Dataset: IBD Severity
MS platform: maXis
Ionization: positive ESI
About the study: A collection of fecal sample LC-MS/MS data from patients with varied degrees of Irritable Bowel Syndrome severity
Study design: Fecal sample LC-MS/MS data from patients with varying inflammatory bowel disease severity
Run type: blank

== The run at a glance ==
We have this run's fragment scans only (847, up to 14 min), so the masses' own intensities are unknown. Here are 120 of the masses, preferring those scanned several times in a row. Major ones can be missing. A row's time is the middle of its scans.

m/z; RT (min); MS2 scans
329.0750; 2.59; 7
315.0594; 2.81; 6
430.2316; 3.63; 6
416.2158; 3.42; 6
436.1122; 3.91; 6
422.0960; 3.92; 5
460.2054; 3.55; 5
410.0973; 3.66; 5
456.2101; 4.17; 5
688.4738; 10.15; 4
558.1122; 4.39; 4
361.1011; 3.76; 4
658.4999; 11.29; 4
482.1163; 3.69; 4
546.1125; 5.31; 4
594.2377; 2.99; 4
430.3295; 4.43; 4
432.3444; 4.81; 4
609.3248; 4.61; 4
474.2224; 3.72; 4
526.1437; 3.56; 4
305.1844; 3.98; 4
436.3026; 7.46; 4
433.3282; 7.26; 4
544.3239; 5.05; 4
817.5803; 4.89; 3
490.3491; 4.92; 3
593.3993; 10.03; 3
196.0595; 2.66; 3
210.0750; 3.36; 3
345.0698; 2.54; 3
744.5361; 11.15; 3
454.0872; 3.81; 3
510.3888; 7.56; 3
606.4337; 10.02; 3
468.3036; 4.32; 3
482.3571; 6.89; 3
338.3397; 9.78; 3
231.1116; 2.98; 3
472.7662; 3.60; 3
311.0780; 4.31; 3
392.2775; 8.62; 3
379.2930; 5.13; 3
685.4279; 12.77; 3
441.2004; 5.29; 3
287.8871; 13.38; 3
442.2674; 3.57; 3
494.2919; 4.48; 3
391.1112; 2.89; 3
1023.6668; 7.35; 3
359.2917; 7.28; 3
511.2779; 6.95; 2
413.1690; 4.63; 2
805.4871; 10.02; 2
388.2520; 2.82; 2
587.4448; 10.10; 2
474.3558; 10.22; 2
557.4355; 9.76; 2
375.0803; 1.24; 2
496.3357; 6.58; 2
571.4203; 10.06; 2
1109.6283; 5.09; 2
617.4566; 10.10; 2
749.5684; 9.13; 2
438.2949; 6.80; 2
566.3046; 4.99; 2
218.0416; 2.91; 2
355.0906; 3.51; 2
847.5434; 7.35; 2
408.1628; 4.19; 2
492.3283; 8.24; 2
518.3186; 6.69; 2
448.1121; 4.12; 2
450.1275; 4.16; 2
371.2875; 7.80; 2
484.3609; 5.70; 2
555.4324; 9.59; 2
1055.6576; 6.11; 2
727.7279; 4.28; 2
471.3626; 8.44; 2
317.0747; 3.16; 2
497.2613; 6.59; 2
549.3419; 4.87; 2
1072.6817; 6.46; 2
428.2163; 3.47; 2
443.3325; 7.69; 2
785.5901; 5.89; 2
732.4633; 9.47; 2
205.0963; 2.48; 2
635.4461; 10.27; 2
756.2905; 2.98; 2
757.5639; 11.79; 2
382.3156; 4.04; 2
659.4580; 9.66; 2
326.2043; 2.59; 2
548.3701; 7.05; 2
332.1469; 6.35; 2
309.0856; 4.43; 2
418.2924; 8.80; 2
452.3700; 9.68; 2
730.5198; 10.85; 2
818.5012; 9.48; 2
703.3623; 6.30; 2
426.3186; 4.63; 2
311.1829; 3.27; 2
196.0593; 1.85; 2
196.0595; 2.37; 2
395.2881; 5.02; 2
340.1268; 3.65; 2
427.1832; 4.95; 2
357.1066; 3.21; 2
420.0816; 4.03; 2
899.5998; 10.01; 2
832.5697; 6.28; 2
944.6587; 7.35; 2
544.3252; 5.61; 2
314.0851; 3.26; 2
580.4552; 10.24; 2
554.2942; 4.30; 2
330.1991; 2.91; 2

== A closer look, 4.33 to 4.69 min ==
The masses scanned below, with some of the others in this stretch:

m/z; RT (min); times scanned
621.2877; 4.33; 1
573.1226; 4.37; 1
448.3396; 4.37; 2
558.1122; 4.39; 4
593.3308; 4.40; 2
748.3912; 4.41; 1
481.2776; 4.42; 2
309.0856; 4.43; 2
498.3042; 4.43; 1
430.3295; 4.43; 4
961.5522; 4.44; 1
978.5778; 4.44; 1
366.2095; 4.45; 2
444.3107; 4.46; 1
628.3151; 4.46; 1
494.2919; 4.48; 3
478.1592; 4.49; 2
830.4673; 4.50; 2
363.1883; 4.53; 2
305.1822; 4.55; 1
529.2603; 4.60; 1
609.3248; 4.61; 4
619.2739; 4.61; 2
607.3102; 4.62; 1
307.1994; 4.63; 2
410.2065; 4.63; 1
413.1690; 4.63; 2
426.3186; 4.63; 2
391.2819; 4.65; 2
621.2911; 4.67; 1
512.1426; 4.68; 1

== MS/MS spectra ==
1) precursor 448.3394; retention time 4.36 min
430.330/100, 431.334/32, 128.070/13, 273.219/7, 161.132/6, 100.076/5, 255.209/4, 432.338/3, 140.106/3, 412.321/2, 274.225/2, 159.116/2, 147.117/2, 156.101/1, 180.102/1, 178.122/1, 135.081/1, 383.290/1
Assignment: Ion formula C27H46NO4+; adduct and structure open. Confidence 1.00. Class: Steroids and steroid derivatives.
Fragment ions:
  100.076 C5H10NO+
  128.070 C6H10NO2+
  161.132 C12H17+
  273.219 C19H29O+
  430.330 C27H44NO3+ (H2O lost)

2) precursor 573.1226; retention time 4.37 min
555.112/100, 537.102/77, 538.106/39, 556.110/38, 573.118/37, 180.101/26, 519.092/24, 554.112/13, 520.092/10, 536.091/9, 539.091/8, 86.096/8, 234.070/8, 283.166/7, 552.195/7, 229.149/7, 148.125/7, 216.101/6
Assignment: Precursor loses H2O to 555.112, 2 H2O to 537.102, 3 H2O to 519.092. Small ions: 86.096 C5H12N+. Formula: undetermined. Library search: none.

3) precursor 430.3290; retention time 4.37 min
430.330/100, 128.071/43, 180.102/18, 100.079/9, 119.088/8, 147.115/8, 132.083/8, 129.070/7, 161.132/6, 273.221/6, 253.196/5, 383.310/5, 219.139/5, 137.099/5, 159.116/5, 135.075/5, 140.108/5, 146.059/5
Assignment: Ion formula C27H44NO3+; adduct and structure open. Confidence 0.90.
Fragment ions:
  128.071 C6H10NO2+
  129.070 C10H9+
  146.059 C9H8NO+
  159.116 C12H15+
  161.132 C12H17+
  180.102 C10H14NO2+
  273.221 C19H29O+

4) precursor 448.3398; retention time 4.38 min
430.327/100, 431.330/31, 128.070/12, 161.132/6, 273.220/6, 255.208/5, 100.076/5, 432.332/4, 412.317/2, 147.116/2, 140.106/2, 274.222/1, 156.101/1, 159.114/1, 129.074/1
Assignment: Ion formula C27H46NO4+; adduct and structure open. Confidence 1.00. Class: Steroids and steroid derivatives.
Fragment ions:
  100.076 C5H10NO+
  128.070 C6H10NO2+
  161.132 C12H17+
  255.208 C19H27+
  273.220 C19H29O+
  430.327 C27H44NO3+ (H2O lost)

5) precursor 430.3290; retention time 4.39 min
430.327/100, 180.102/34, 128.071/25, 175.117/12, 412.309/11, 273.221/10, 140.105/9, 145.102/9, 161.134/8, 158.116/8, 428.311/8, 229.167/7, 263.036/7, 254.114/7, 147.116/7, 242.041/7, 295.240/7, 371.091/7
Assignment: Tentative composition C27H44NO3+.

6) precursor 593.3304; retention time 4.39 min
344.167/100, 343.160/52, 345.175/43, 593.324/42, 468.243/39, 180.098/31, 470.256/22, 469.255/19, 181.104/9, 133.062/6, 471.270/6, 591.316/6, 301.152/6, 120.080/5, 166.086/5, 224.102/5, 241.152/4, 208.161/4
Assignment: Likely formula C33H44N4O6 ([M+H]+, ion C33H45N4O6+). Confidence 0.83. Class: Tetrapyrroles and derivatives.
Fragment ions:
  120.080 C8H10N+
  166.086 C9H12NO2+
  224.102 C10H14N3O3+
  241.152 C12H21N2O3+
  301.152 C17H21N2O3+
  343.160 C14H23N4O6+
  344.167 C14H24N4O6+•
  345.175 C14H25N4O6+
  469.255 C28H37O6+
  470.256 C30H34N2O3+•
  593.324 precursor
Possible structures for C33H44N4O6 [M+H]+ (probability):
  0.12 CCC1=C(C)C(=O)NC1CC1=NC(=Cc2[nH]c(CC3NC(=O)C(CC)C3C)c(C)c2CCC(=O)O)C(CCC(=O)O)=C1C (in silico)
  0.04 CCC=C(C)C(Cc1[nH]c(C=C2N=C(CC3NC(=O)C(C)=C3CC)C(C)=C2CCC(=O)O)c(CCC(=O)O)c1C)NC=O
  0.84 not listed

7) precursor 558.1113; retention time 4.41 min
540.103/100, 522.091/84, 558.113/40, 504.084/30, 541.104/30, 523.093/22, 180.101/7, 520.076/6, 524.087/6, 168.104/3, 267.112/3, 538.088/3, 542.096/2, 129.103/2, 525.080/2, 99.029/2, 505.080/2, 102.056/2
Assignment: Precursor loses H2O to 540.103, 2 H2O to 522.091, 3 H2O to 504.084. Formula: undetermined. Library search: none.

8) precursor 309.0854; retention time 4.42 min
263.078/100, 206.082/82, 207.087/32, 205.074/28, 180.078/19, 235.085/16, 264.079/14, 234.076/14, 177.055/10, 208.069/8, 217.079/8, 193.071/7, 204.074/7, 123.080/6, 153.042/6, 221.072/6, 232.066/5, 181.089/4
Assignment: Likely formula C17H12N2O4 ([M+H]+, ion C17H13N2O4+).

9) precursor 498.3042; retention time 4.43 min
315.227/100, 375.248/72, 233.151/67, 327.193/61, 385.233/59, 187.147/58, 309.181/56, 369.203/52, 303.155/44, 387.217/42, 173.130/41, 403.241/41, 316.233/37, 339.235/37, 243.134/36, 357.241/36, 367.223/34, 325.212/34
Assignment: Ion formula C26H44NO8+; adduct and structure open. A better scan would help confirm this.

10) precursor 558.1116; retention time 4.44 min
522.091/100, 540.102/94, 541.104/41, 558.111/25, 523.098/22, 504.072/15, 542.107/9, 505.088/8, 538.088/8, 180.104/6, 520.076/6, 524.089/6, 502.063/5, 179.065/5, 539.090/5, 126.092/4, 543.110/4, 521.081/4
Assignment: Precursor ion composition C27H15F3N7O4+; no structure assigned.
Fragment ions:
  522.091 C27H11F3N7O2+ (2 H2O lost)
  524.089 C26H12F2N7O4+ (CH3F lost)
  540.102 C27H13F3N7O3+ (H2O lost)
  558.111 precursor

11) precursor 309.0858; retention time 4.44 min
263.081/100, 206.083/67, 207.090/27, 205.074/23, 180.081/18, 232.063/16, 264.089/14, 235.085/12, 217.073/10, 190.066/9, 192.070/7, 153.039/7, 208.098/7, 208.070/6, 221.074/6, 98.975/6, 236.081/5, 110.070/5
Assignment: Likely formula C17H12N2O4 ([M+H]+, ion C17H13N2O4+). Confidence 0.94.
Fragment ions:
  180.081 C13H10N+
  205.074 C14H9N2+
  206.083 C14H10N2+•
  207.090 C14H11N2+
  217.073 C15H9N2+ (C2H4O4 lost)
  232.063 C15H8N2O+•
  235.085 C15H11N2O+ (C2H2O3 lost)
  263.081 C16H11N2O2+ (CH2O2 lost)
  264.089 C16H12N2O2+•
Possible structures for C17H12N2O4 [M+H]+ (probability):
  0.52 Flazin, O=C(O)c1cc2c([nH]c3ccccc32)c(-c2ccc(CO)o2)n1
  0.03 O=C1c2ncccc2-c2[nH]c(=O)c3cc(CO)c(CO)cc3c21
  0.45 not listed

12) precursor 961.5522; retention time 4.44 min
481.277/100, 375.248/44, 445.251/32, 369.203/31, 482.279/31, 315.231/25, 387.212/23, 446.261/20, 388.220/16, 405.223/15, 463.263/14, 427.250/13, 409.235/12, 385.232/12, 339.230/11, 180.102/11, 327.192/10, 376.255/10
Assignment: Tentative composition C52H81O16+. Confidence 0.56.
Fragment ions:
  315.231 C21H31O2+
  327.192 C21H27O3+
  339.230 C23H31O2+
  369.203 C23H29O4+
  388.220 C23H32O5+•
  405.223 C23H33O6+
  409.235 C26H33O4+
  427.250 C19H39O10+
  445.251 C33H33O+
  463.263 C33H35O2+
  481.277 C26H41O8+

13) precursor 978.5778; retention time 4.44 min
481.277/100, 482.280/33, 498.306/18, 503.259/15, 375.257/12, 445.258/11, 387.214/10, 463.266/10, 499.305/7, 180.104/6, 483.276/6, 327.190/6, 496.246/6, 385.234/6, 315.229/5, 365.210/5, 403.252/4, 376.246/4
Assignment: Tentative composition C52H84NO16+. Another ion of the same compound would help confirm this. Confidence 0.56.
Fragment ions:
  315.229 C21H31O2+
  365.210 C24H29O3+
  376.246 C22H34NO4+
  385.234 C24H33O4+
  387.214 C23H31O5+
  445.258 C26H37O6+
  463.266 C26H39O7+
  481.277 C26H41O8+
  496.246 C32H34NO4+
  498.306 C26H44NO8+
  499.305 C30H43O6+

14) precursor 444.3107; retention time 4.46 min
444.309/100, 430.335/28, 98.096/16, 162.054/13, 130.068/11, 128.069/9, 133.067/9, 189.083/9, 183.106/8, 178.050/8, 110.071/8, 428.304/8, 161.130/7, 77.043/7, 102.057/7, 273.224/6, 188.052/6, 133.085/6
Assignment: Small ions: 98.096 C6H12N+. Formula: undetermined. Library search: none.

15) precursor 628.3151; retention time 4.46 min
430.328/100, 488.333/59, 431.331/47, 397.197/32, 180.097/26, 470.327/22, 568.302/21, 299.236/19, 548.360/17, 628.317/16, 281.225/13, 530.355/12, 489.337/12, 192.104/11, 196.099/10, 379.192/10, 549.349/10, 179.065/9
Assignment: Precursor loses SO3 to 548.360. Formula: undetermined. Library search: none.

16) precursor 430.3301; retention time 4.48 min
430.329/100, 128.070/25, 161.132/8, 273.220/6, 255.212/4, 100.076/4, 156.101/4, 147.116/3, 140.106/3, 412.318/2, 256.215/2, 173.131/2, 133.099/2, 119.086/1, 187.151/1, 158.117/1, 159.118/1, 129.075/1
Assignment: Ion formula C27H44NO3+; adduct and structure open. Confidence 1.00. Class: Steroids and steroid derivatives.
Fragment ions:
  100.076 C5H10NO+
  119.086 C9H11+
  128.070 C6H10NO2+
  133.099 C10H13+
  140.106 C8H14NO+
  147.116 C11H15+
  156.101 C8H14NO2+
  158.117 C8H16NO2+
  161.132 C12H17+
  173.131 C13H17+
  273.220 C19H29O+
  412.318 C27H42NO2+ (H2O lost)
  430.329 precursor

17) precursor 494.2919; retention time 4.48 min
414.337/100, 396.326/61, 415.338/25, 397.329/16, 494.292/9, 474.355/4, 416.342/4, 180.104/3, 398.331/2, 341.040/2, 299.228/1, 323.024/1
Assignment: Likely formula C27H43NO5S ([M+H]+, ion C27H44NO5S+). Confidence 0.81.
Fragment ions:
  396.326 C27H42NO+ (H2O4S lost)
  414.337 C27H44NO2+ (SO3 lost)
  494.292 precursor

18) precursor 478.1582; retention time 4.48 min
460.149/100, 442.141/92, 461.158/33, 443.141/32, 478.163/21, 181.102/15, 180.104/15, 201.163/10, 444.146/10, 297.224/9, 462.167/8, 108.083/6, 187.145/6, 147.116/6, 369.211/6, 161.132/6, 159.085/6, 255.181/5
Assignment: Precursor loses H2O to 460.149. Small ions: 161.132 C12H17+. Formula candidates: C23H26F2N3O4S+, score 0.26. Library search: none.

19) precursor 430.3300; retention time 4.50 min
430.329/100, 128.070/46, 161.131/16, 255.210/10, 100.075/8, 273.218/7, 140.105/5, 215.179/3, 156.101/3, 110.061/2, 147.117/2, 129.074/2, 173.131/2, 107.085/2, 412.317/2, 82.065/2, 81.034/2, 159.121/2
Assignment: Ion formula C27H44NO3+; adduct and structure open. Confidence 1.00. Class: Steroids and steroid derivatives.
Fragment ions:
  81.034 C5H5O+
  82.065 C5H8N+
  100.075 C5H10NO+
  107.085 C8H11+
  128.070 C6H10NO2+
  147.117 C11H15+
  156.101 C8H14NO2+
  161.131 C12H17+
  173.131 C13H17+
  215.179 C16H23+
  255.210 C19H27+
  273.218 C19H29O+
  412.317 C27H42NO2+ (H2O lost)
  430.329 precursor

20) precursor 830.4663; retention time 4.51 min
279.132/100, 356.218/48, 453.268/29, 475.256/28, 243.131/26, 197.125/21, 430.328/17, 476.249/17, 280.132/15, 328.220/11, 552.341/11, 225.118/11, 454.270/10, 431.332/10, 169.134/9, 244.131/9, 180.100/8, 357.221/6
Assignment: Tentative composition C41H64N7O11+. Confidence 0.75.
Fragment ions:
  169.134 C9H17N2O+
  180.100 C10H14NO2+
  197.125 C5H17N4O4+
  225.118 C6H17N4O5+
  279.132 C14H19N2O4+
  280.132 C18H18NO2+

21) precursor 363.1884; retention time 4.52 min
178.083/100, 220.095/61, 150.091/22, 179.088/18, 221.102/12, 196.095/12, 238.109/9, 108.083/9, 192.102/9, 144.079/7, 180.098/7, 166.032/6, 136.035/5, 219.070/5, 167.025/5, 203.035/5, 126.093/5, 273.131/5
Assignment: Ion formula C19H27N2O5+; adduct and structure open. Confidence 0.91.
Fragment ions:
  144.079 C10H10N+
  150.091 C9H12NO+
  192.102 C11H14NO2+
  196.095 C10H14NO3+
  220.095 C12H14NO3+

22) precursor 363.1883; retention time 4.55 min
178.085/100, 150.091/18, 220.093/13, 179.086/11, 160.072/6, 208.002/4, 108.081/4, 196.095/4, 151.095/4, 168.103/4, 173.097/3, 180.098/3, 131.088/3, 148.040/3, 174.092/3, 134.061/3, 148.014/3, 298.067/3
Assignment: Ion formula C19H27N2O5+; adduct and structure open. Confidence 0.91.
Fragment ions:
  108.081 C7H10N+
  150.091 C9H12NO+
  178.085 C10H12NO2+

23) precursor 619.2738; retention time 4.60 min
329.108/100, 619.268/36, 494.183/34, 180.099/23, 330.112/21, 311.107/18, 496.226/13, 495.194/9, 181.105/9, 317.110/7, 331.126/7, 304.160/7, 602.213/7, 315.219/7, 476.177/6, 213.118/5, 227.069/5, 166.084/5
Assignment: Likely formula C33H38N4O8 ([M+H]+, ion C33H39N4O8+). Confidence 0.88. Class: Tetrapyrroles and derivatives. A better scan would help confirm this.
Fragment ions:
  213.118 C5H17N4O5+
  227.069 C14H11O3+
  311.107 C22H15O2+
  331.126 C17H19N2O5+
  476.177 C26H26N3O6+
  494.183 C30H26N2O5+•
  619.268 precursor

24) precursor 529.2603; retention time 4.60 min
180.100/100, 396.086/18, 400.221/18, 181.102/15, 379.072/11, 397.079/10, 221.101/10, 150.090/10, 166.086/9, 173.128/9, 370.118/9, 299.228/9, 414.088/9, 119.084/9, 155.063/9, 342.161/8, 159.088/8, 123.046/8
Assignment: Precursor loses C5H7NO3 to 400.221. Formula: undetermined. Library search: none.

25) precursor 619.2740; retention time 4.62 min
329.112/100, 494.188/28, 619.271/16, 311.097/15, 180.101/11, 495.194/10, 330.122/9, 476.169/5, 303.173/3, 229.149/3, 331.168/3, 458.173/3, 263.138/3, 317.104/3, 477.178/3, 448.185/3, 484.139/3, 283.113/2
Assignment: Likely formula C33H38N4O8 ([M+H]+, ion C33H39N4O8+). Confidence 0.91. Class: Tetrapyrroles and derivatives.
Fragment ions:
  180.101 C10H14NO2+
  311.097 C12H15N4O6+
  329.112 C17H17N2O5+
  330.122 C20H16N3O2+
  476.169 C27H26NO7+
  494.188 C26H28N3O7+
  619.271 precursor

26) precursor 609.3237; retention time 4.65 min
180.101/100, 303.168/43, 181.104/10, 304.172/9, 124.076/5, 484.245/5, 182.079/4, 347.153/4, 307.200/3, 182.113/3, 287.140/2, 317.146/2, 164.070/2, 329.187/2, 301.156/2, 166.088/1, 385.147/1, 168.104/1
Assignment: Likely formula C33H44N4O7 ([M+H]+, ion C33H45N4O7+). Confidence 0.87. Class: Tetrapyrroles and derivatives.
Fragment ions:
  124.076 C7H10NO+
  180.101 C10H14NO2+
  303.168 C17H23N2O3+

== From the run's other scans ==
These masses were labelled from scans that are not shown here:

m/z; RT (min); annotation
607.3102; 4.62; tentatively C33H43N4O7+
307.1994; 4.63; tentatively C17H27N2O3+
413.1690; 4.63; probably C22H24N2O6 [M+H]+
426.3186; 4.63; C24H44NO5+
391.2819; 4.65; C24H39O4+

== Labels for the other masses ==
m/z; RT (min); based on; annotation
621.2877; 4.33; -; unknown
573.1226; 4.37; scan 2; unknown
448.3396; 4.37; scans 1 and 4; C27H46NO4+
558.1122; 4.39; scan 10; C27H15F3N7O4+
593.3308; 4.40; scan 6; probably C33H44N4O6 [M+H]+
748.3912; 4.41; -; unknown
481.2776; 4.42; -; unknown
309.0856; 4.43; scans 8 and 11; probably C17H12N2O4 [M+H]+
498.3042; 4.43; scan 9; probably C26H44NO8+
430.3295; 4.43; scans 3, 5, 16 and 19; C27H44NO3+
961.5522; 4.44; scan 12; tentatively C52H81O16+
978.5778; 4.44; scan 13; tentatively C52H84NO16+
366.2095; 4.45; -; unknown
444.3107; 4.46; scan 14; unknown
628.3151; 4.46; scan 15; unknown
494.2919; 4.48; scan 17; probably C27H43NO5S [M+H]+
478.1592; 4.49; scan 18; unknown
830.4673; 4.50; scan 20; tentatively C41H64N7O11+
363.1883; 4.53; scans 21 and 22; C19H27N2O5+
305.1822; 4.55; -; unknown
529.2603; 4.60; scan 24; unknown
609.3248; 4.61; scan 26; probably C33H44N4O7 [M+H]+
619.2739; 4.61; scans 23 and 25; probably C33H38N4O8 [M+H]+
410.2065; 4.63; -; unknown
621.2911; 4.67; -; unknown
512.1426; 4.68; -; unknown